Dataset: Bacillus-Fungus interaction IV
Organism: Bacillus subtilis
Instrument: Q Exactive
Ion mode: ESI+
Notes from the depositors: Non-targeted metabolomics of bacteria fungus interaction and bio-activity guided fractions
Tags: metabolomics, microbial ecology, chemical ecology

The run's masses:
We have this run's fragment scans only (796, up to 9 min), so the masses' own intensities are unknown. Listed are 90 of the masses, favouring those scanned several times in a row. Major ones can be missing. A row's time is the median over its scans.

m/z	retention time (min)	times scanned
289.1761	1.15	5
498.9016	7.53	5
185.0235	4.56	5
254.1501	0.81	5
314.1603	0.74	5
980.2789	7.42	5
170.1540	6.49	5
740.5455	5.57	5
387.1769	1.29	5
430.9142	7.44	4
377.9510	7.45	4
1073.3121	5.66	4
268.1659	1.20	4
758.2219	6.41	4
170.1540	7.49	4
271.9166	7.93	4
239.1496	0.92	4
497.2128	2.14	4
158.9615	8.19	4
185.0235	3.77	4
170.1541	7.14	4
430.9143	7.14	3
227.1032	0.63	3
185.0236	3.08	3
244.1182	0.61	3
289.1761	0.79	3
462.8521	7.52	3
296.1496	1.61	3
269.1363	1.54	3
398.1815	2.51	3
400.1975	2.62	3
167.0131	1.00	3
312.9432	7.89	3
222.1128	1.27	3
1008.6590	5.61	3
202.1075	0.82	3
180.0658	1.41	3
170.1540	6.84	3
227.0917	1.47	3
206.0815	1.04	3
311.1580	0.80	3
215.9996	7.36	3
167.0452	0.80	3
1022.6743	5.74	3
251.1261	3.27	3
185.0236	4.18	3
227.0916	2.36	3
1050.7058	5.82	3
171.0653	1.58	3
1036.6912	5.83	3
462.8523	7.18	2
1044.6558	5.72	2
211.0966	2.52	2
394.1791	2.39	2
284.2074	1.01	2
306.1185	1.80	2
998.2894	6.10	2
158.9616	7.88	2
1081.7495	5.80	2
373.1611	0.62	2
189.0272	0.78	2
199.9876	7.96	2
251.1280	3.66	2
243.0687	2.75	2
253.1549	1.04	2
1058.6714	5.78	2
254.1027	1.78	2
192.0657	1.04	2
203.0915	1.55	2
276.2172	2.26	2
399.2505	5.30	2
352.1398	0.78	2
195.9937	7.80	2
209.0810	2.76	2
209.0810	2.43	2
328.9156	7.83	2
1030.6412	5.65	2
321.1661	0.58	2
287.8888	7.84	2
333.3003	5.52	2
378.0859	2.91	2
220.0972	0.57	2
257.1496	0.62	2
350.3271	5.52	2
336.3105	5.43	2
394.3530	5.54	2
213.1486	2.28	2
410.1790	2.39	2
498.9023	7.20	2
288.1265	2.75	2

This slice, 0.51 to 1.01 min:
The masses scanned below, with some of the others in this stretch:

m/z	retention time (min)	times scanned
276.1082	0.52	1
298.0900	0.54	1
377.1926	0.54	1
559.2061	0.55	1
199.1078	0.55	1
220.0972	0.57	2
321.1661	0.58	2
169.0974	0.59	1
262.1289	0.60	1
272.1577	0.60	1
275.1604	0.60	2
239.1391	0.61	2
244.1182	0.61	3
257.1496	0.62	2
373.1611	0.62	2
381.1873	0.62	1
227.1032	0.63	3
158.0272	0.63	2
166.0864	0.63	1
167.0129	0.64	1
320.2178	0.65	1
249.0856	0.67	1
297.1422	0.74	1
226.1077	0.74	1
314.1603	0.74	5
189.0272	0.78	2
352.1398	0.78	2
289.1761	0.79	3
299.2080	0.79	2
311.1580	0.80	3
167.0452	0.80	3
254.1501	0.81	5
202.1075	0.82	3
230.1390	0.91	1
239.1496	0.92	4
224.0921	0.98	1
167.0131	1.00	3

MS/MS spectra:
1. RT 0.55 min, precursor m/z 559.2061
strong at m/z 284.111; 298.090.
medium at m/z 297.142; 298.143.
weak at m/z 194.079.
Formula candidates: C29H32N2NaO8+, score 0.16.

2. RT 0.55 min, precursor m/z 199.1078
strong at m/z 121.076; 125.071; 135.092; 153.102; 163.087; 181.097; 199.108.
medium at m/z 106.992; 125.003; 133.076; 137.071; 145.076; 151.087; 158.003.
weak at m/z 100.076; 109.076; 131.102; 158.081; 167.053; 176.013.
Likely formula C9H14N2O3 ([M+H]+, ion C9H15N2O3+). (p = 0.83). Class: Diazines.
Candidates for C9H14N2O3 [M+H]+, with the chance of each:
- 2-Methyl-3-(2',3',4'-trihydroxybutyl)pyrazine, Cc1nccnc1CC(O)C(O)CO 0.13
- something else 0.87
Assigned peaks:
- m/z 100.076 C5H10NO+
- m/z 109.076 C6H9N2+
- m/z 121.076 C7H9N2+
- m/z 125.071 C6H9N2O+
- m/z 133.076 C8H9N2+
- m/z 135.092 C8H11N2+
- m/z 137.071 C7H9N2O+
- m/z 145.076 C9H9N2+
- m/z 151.087 C8H11N2O+
- m/z 153.102 C8H13N2O+
- m/z 158.081 C7H12NO3+
- m/z 163.087 C9H11N2O+
- m/z 181.097 C9H13N2O2+
- m/z 199.108 precursor

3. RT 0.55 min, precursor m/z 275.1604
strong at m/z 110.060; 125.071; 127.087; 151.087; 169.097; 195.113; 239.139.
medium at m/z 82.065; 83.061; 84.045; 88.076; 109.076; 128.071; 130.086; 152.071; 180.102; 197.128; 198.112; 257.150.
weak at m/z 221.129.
Likely formula C12H22N2O5 ([M+H]+, ion C12H23N2O5+). (p = 1.00).
Assigned peaks:
- m/z 82.065 C5H8N+
- m/z 83.061 C4H7N2+
- m/z 84.045 C4H6NO+
- m/z 88.076 C4H10NO+
- m/z 109.076 C6H9N2+
- m/z 110.060 C6H8NO+
- m/z 125.071 C6H9N2O+
- m/z 127.087 C6H11N2O+
- m/z 128.071 C6H10NO2+
- m/z 130.086 C6H12NO2+
- m/z 151.087 C8H11N2O+
- m/z 169.097 C8H13N2O2+
- m/z 180.102 C10H14NO2+
- m/z 195.113 C10H15N2O2+
- m/z 197.128 C10H17N2O2+
- m/z 198.112 C10H16NO3+
- m/z 221.129 C12H17N2O2+
- m/z 239.139 C12H19N2O3+
- m/z 257.150 C12H21N2O4+

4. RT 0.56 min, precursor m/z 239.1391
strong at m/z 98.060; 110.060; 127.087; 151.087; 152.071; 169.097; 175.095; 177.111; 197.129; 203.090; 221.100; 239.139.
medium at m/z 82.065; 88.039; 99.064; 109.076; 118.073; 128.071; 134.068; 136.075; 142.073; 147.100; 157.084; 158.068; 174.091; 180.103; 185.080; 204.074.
Elutes with scan 3, and the two masses fit one molecule, C12H22N2O5, as [M+H]+ there and [M+H-2H2O]+ here. That would make the ion C12H19N2O3+.
Assigned peaks:
- m/z 82.065 C5H8N+
- m/z 88.039 C3H6NO2+
- m/z 98.060 C5H8NO+
- m/z 109.076 C6H9N2+
- m/z 110.060 C6H8NO+
- m/z 127.087 C6H11N2O+
- m/z 128.071 C6H10NO2+
- m/z 136.075 C8H10NO+
- m/z 151.087 C8H11N2O+
- m/z 152.071 C8H10NO2+
- m/z 169.097 C8H13N2O2+
- m/z 174.091 C11H12NO+
- m/z 180.103 C10H14NO2+
- m/z 197.129 C10H17N2O2+
- m/z 239.139 precursor

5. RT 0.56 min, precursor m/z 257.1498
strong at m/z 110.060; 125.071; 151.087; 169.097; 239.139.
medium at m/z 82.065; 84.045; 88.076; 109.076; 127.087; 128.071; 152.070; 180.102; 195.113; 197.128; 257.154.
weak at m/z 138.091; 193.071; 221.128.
Elutes with scan 3, and the two masses fit one molecule, C12H22N2O5, as [M+H]+ there and [M+H-H2O]+ here. That would make the ion C12H21N2O4+.
Assigned peaks:
- m/z 82.065 C5H8N+
- m/z 84.045 C4H6NO+
- m/z 88.076 C4H10NO+
- m/z 109.076 C6H9N2+
- m/z 110.060 C6H8NO+
- m/z 125.071 C6H9N2O+
- m/z 127.087 C6H11N2O+
- m/z 128.071 C6H10NO2+
- m/z 138.091 C8H12NO+
- m/z 151.087 C8H11N2O+
- m/z 152.070 C8H10NO2+
- m/z 169.097 C8H13N2O2+
- m/z 180.102 C10H14NO2+
- m/z 195.113 C10H15N2O2+
- m/z 197.128 C10H17N2O2+
- m/z 221.128 C12H17N2O2+
- m/z 239.139 C12H19N2O3+

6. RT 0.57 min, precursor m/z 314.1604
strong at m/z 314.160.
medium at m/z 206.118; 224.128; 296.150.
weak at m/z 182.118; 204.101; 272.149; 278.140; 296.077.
Likely formula C15H23NO6 ([M+H]+, ion C15H24NO6+). (p = 0.77).
Assigned peaks:
- m/z 182.118 C10H16NO2+
- m/z 204.101 C12H14NO2+
- m/z 206.118 C12H16NO2+
- m/z 224.128 C12H18NO3+
- m/z 272.149 C13H22NO5+
- m/z 278.140 C15H20NO4+
- m/z 296.150 C15H22NO5+
- m/z 314.160 precursor

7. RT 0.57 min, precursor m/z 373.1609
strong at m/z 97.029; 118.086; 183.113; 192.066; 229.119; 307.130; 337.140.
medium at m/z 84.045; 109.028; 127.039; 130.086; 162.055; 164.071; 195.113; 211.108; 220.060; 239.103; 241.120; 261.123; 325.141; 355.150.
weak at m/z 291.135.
Tentative composition C16H25N2O8+. (p = 0.80).
Assigned peaks:
- m/z 84.045 C4H6NO+
- m/z 97.029 C5H5O2+
- m/z 109.028 C6H5O2+
- m/z 118.086 C5H12NO2+
- m/z 127.039 C6H7O3+
- m/z 130.086 C6H12NO2+
- m/z 162.055 C9H8NO2+
- m/z 164.071 C9H10NO2+
- m/z 183.113 C9H15N2O2+
- m/z 192.066 C10H10NO3+
- m/z 195.113 C10H15N2O2+
- m/z 211.108 C10H15N2O3+
- m/z 229.119 C10H17N2O4+
- m/z 239.103 C11H15N2O4+
- m/z 241.120 C11H17N2O4+
- m/z 261.123 C14H17N2O3+
- m/z 291.135 C15H19N2O4+
- m/z 307.130 C15H19N2O5+
- m/z 325.141 C15H21N2O6+
- m/z 337.140 C16H21N2O6+
- m/z 355.150 C16H23N2O7+

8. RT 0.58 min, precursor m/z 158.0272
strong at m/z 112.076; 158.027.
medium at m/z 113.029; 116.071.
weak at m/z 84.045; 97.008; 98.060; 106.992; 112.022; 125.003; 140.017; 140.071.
Tentative composition C6H8NO2S+.

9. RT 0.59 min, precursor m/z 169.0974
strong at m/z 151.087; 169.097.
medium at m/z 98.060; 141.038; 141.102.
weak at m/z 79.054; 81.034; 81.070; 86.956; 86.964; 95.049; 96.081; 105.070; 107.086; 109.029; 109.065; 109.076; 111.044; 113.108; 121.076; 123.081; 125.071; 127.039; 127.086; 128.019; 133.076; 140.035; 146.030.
Composition C8H13N2O2+; not identified further. (p = 0.99).
Assigned peaks:
- m/z 79.054 C6H7+
- m/z 81.034 C5H5O+
- m/z 81.070 C6H9+
- m/z 95.049 C6H7O+
- m/z 96.081 C6H10N+
- m/z 98.060 C5H8NO+
- m/z 109.029 C6H5O2+
- m/z 109.065 C7H9O+
- m/z 109.076 C6H9N2+
- m/z 111.044 C6H7O2+
- m/z 113.108 C6H13N2+
- m/z 121.076 C7H9N2+
- m/z 125.071 C6H9N2O+
- m/z 127.086 C6H11N2O+
- m/z 133.076 C8H9N2+
- m/z 141.102 C7H13N2O+
- m/z 151.087 C8H11N2O+
- m/z 169.097 precursor

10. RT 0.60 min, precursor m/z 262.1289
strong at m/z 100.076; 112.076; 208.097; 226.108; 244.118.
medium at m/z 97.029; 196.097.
Likely formula C11H19NO6 ([M+H]+, ion C11H20NO6+). (p = 0.98). Class: Organooxygen compounds.
Candidates for C11H19NO6 [M+H]+, with the chance of each:
- O=C1CCCCN1CC1(O)OC(CO)C(O)C1O (in silico) 0.12
- CC1CCC(=O)N1CC1(O)OCC(O)C(O)C1O 0.07
- O=C1CCCCN1CC1(O)OCC(O)C(O)C1O (in silico) 0.05
- O=C1CCCCN1C1OC(CO)C(O)C(O)C1O 0.05
- something else 0.71
Assigned peaks:
- m/z 97.029 C5H5O2+
- m/z 100.076 C5H10NO+
- m/z 112.076 C6H10NO+
- m/z 196.097 C10H14NO3+
- m/z 208.097 C11H14NO3+
- m/z 226.108 C11H16NO4+
- m/z 244.118 C11H18NO5+

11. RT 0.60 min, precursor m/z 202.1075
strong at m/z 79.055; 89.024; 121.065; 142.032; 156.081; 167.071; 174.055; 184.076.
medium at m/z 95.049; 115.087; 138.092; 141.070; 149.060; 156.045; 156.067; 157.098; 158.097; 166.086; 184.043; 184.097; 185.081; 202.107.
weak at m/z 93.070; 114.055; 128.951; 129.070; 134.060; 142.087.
Composition C9H16NO4+; not identified further. (p = 0.99).
Assigned peaks:
- m/z 79.055 C6H7+
- m/z 89.024 C3H5O3+
- m/z 93.070 C7H9+
- m/z 95.049 C6H7O+
- m/z 114.055 C5H8NO2+
- m/z 121.065 C8H9O+
- m/z 134.060 C8H8NO+
- m/z 138.092 C8H12NO+
- m/z 142.087 C7H12NO2+
- m/z 149.060 C9H9O2+
- m/z 166.086 C9H12NO2+
- m/z 167.071 C9H11O3+
- m/z 184.097 C9H14NO3+
- m/z 185.081 C9H13O4+
- m/z 202.107 precursor

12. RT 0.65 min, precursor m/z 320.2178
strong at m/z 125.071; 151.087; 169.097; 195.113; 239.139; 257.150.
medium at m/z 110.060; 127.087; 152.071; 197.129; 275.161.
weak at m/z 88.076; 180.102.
Neutral losses: C2H7N to 275.161. Low-mass fragments fit 127.087 C6H11N2O+.

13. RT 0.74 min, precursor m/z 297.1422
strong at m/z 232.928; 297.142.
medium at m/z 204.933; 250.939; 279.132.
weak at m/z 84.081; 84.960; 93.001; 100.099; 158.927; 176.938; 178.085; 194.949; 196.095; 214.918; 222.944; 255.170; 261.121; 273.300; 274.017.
Composition C12H22N2NaO5+; not identified further. Another ion of the same compound would help confirm this.

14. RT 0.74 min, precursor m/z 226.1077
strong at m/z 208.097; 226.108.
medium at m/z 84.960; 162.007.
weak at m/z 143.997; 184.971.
Likely formula C11H15NO4 ([M+H]+, ion C11H16NO4+). (p = 0.89).
Assigned peaks:
- m/z 208.097 C11H14NO3+
- m/z 226.108 precursor

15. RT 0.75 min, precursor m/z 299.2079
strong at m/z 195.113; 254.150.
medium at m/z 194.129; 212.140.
Tentative composition C14H27N4O3+. (p = 0.70).
Assigned peaks:
- m/z 194.129 C10H16N3O+
- m/z 195.113 C10H15N2O2+
- m/z 212.140 C10H18N3O2+
- m/z 254.150 C12H20N3O3+

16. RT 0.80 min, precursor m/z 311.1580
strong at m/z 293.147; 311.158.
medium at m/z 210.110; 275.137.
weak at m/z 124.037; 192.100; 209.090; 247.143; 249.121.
Tentative composition C13H24N2NaO5+. (p = 0.57).
Assigned peaks:
- m/z 124.037 C4H7NNaO2+
- m/z 192.100 C9H15NNaO2+
- m/z 209.090 C8H14N2NaO3+
- m/z 210.110 C9H17NNaO3+
- m/z 247.143 C12H20N2NaO2+
- m/z 249.121 C11H18N2NaO3+
- m/z 293.147 C13H22N2NaO4+
- m/z 311.158 precursor

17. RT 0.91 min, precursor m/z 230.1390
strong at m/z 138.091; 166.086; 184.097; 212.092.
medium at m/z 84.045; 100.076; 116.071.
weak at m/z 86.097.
Likely formula C11H19NO4 ([M+H]+, ion C11H20NO4+). (p = 0.87).
Assigned peaks:
- m/z 84.045 C4H6NO+
- m/z 86.097 C5H12N+
- m/z 100.076 C5H10NO+
- m/z 116.071 C5H10NO2+
- m/z 138.091 C8H12NO+
- m/z 166.086 C9H12NO2+
- m/z 184.097 C9H14NO3+

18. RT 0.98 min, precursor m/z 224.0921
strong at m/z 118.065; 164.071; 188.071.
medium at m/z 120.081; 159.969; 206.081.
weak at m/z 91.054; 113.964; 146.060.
Likely 2-acetamido-3-hydroxy-3-phenylpropanoic acid, CC(=O)NC(C(=O)O)C(O)c1ccccc1 (C11H13NO4, [M+H]+). (p = 0.74). Class: Carboxylic acids and derivatives.
Candidates for C11H13NO4 [M+H]+, with the chance of each:
- 2-acetamido-3-hydroxy-3-phenylpropanoic acid, CC(=O)NC(C(=O)O)C(O)c1ccccc1 0.74
- acetyl (2S)-2-amino-3-hydroxy-3-phenylpropanoate, CC(=O)OC(=O)C(N)C(O)c1ccccc1 0.03
- something else 0.23
Assigned peaks:
- m/z 91.054 C7H7+ benzyl/tropylium
- m/z 118.065 C8H8N+
- m/z 120.081 C8H10N+ phenylalanine immonium
- m/z 146.060 C9H8NO+
- m/z 164.071 C9H10NO2+
- m/z 188.071 C11H10NO2+
- m/z 206.081 C11H12NO3+

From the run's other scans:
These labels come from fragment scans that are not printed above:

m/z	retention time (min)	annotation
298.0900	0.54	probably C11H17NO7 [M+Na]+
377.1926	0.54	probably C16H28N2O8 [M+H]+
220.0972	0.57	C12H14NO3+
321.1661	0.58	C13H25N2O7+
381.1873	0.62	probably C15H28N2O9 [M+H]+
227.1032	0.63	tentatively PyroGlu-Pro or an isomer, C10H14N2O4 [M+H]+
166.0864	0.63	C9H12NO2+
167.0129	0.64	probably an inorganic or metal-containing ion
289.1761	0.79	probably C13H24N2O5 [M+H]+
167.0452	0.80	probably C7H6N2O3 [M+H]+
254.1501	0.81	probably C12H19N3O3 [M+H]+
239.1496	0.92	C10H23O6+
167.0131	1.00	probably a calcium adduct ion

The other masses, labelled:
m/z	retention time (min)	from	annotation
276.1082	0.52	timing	probably [M+H]+ of the molecule that gives 298.0900 (C11H17NO7)
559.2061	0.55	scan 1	unknown
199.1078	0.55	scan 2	probably C9H14N2O3 [M+H]+
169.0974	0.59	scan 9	C8H13N2O2+
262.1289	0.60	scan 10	probably C11H19NO6 [M+H]+
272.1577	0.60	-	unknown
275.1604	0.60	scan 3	probably C12H22N2O5 [M+H]+
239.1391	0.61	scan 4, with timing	probably [M+H-2H2O]+ of the molecule that gives 275.1604 (C12H22N2O5)
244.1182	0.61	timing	probably [M+H-H2O]+ of the molecule that gives 262.1289 (C11H19NO6)
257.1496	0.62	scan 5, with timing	probably [M+H-H2O]+ of the molecule that gives 275.1604 (C12H22N2O5)
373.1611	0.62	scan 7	tentatively C16H25N2O8+
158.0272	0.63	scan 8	tentatively C6H8NO2S+
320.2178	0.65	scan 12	unknown
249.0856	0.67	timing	probably [M+Na]+ of the molecule that gives 227.1032 (tentatively PyroGlu-Pro or an isomer)
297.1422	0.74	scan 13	probably C12H22N2NaO5+
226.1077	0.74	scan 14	probably C11H15NO4 [M+H]+
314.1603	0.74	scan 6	probably C15H23NO6 [M+H]+
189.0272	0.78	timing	probably [M+Na]+ of the molecule that gives 167.0452 (C7H6N2O3)
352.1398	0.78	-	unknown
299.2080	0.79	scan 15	tentatively C14H27N4O3+
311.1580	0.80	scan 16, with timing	probably [M+Na]+ of the molecule that gives 289.1761 (C13H24N2O5)
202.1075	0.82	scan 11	C9H16NO4+
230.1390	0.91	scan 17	probably C11H19NO4 [M+H]+
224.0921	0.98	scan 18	likely 2-acetamido-3-hydroxy-3-phenylpropanoic acid, C11H13NO4 [M+H]+

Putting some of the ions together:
- At 0.54 min, 2 masses probably come from one molecule, C11H17NO7: 298.0900 [M+Na]+ and 276.1082 [M+H]+.
- At 0.60 min, 2 masses probably come from one molecule, C11H19NO6: 262.1289 [M+H]+ and 244.1182 [M+H-H2O]+.
- At 0.60 min, 3 masses probably come from one molecule, C12H22N2O5: 275.1604 [M+H]+, 257.1496 [M+H-H2O]+ and 239.1391 [M+H-2H2O]+.
- At 0.63 min, 2 masses probably come from one molecule, tentatively PyroGlu-Pro or an isomer (C10H14N2O4): 227.1032 [M+H]+ and 249.0856 [M+Na]+.
- At 0.79 min, 2 masses probably come from one molecule, C13H24N2O5: 289.1761 [M+H]+ and 311.1580 [M+Na]+.
- At 0.80 min, 2 masses probably come from one molecule, C7H6N2O3: 167.0452 [M+H]+ and 189.0272 [M+Na]+.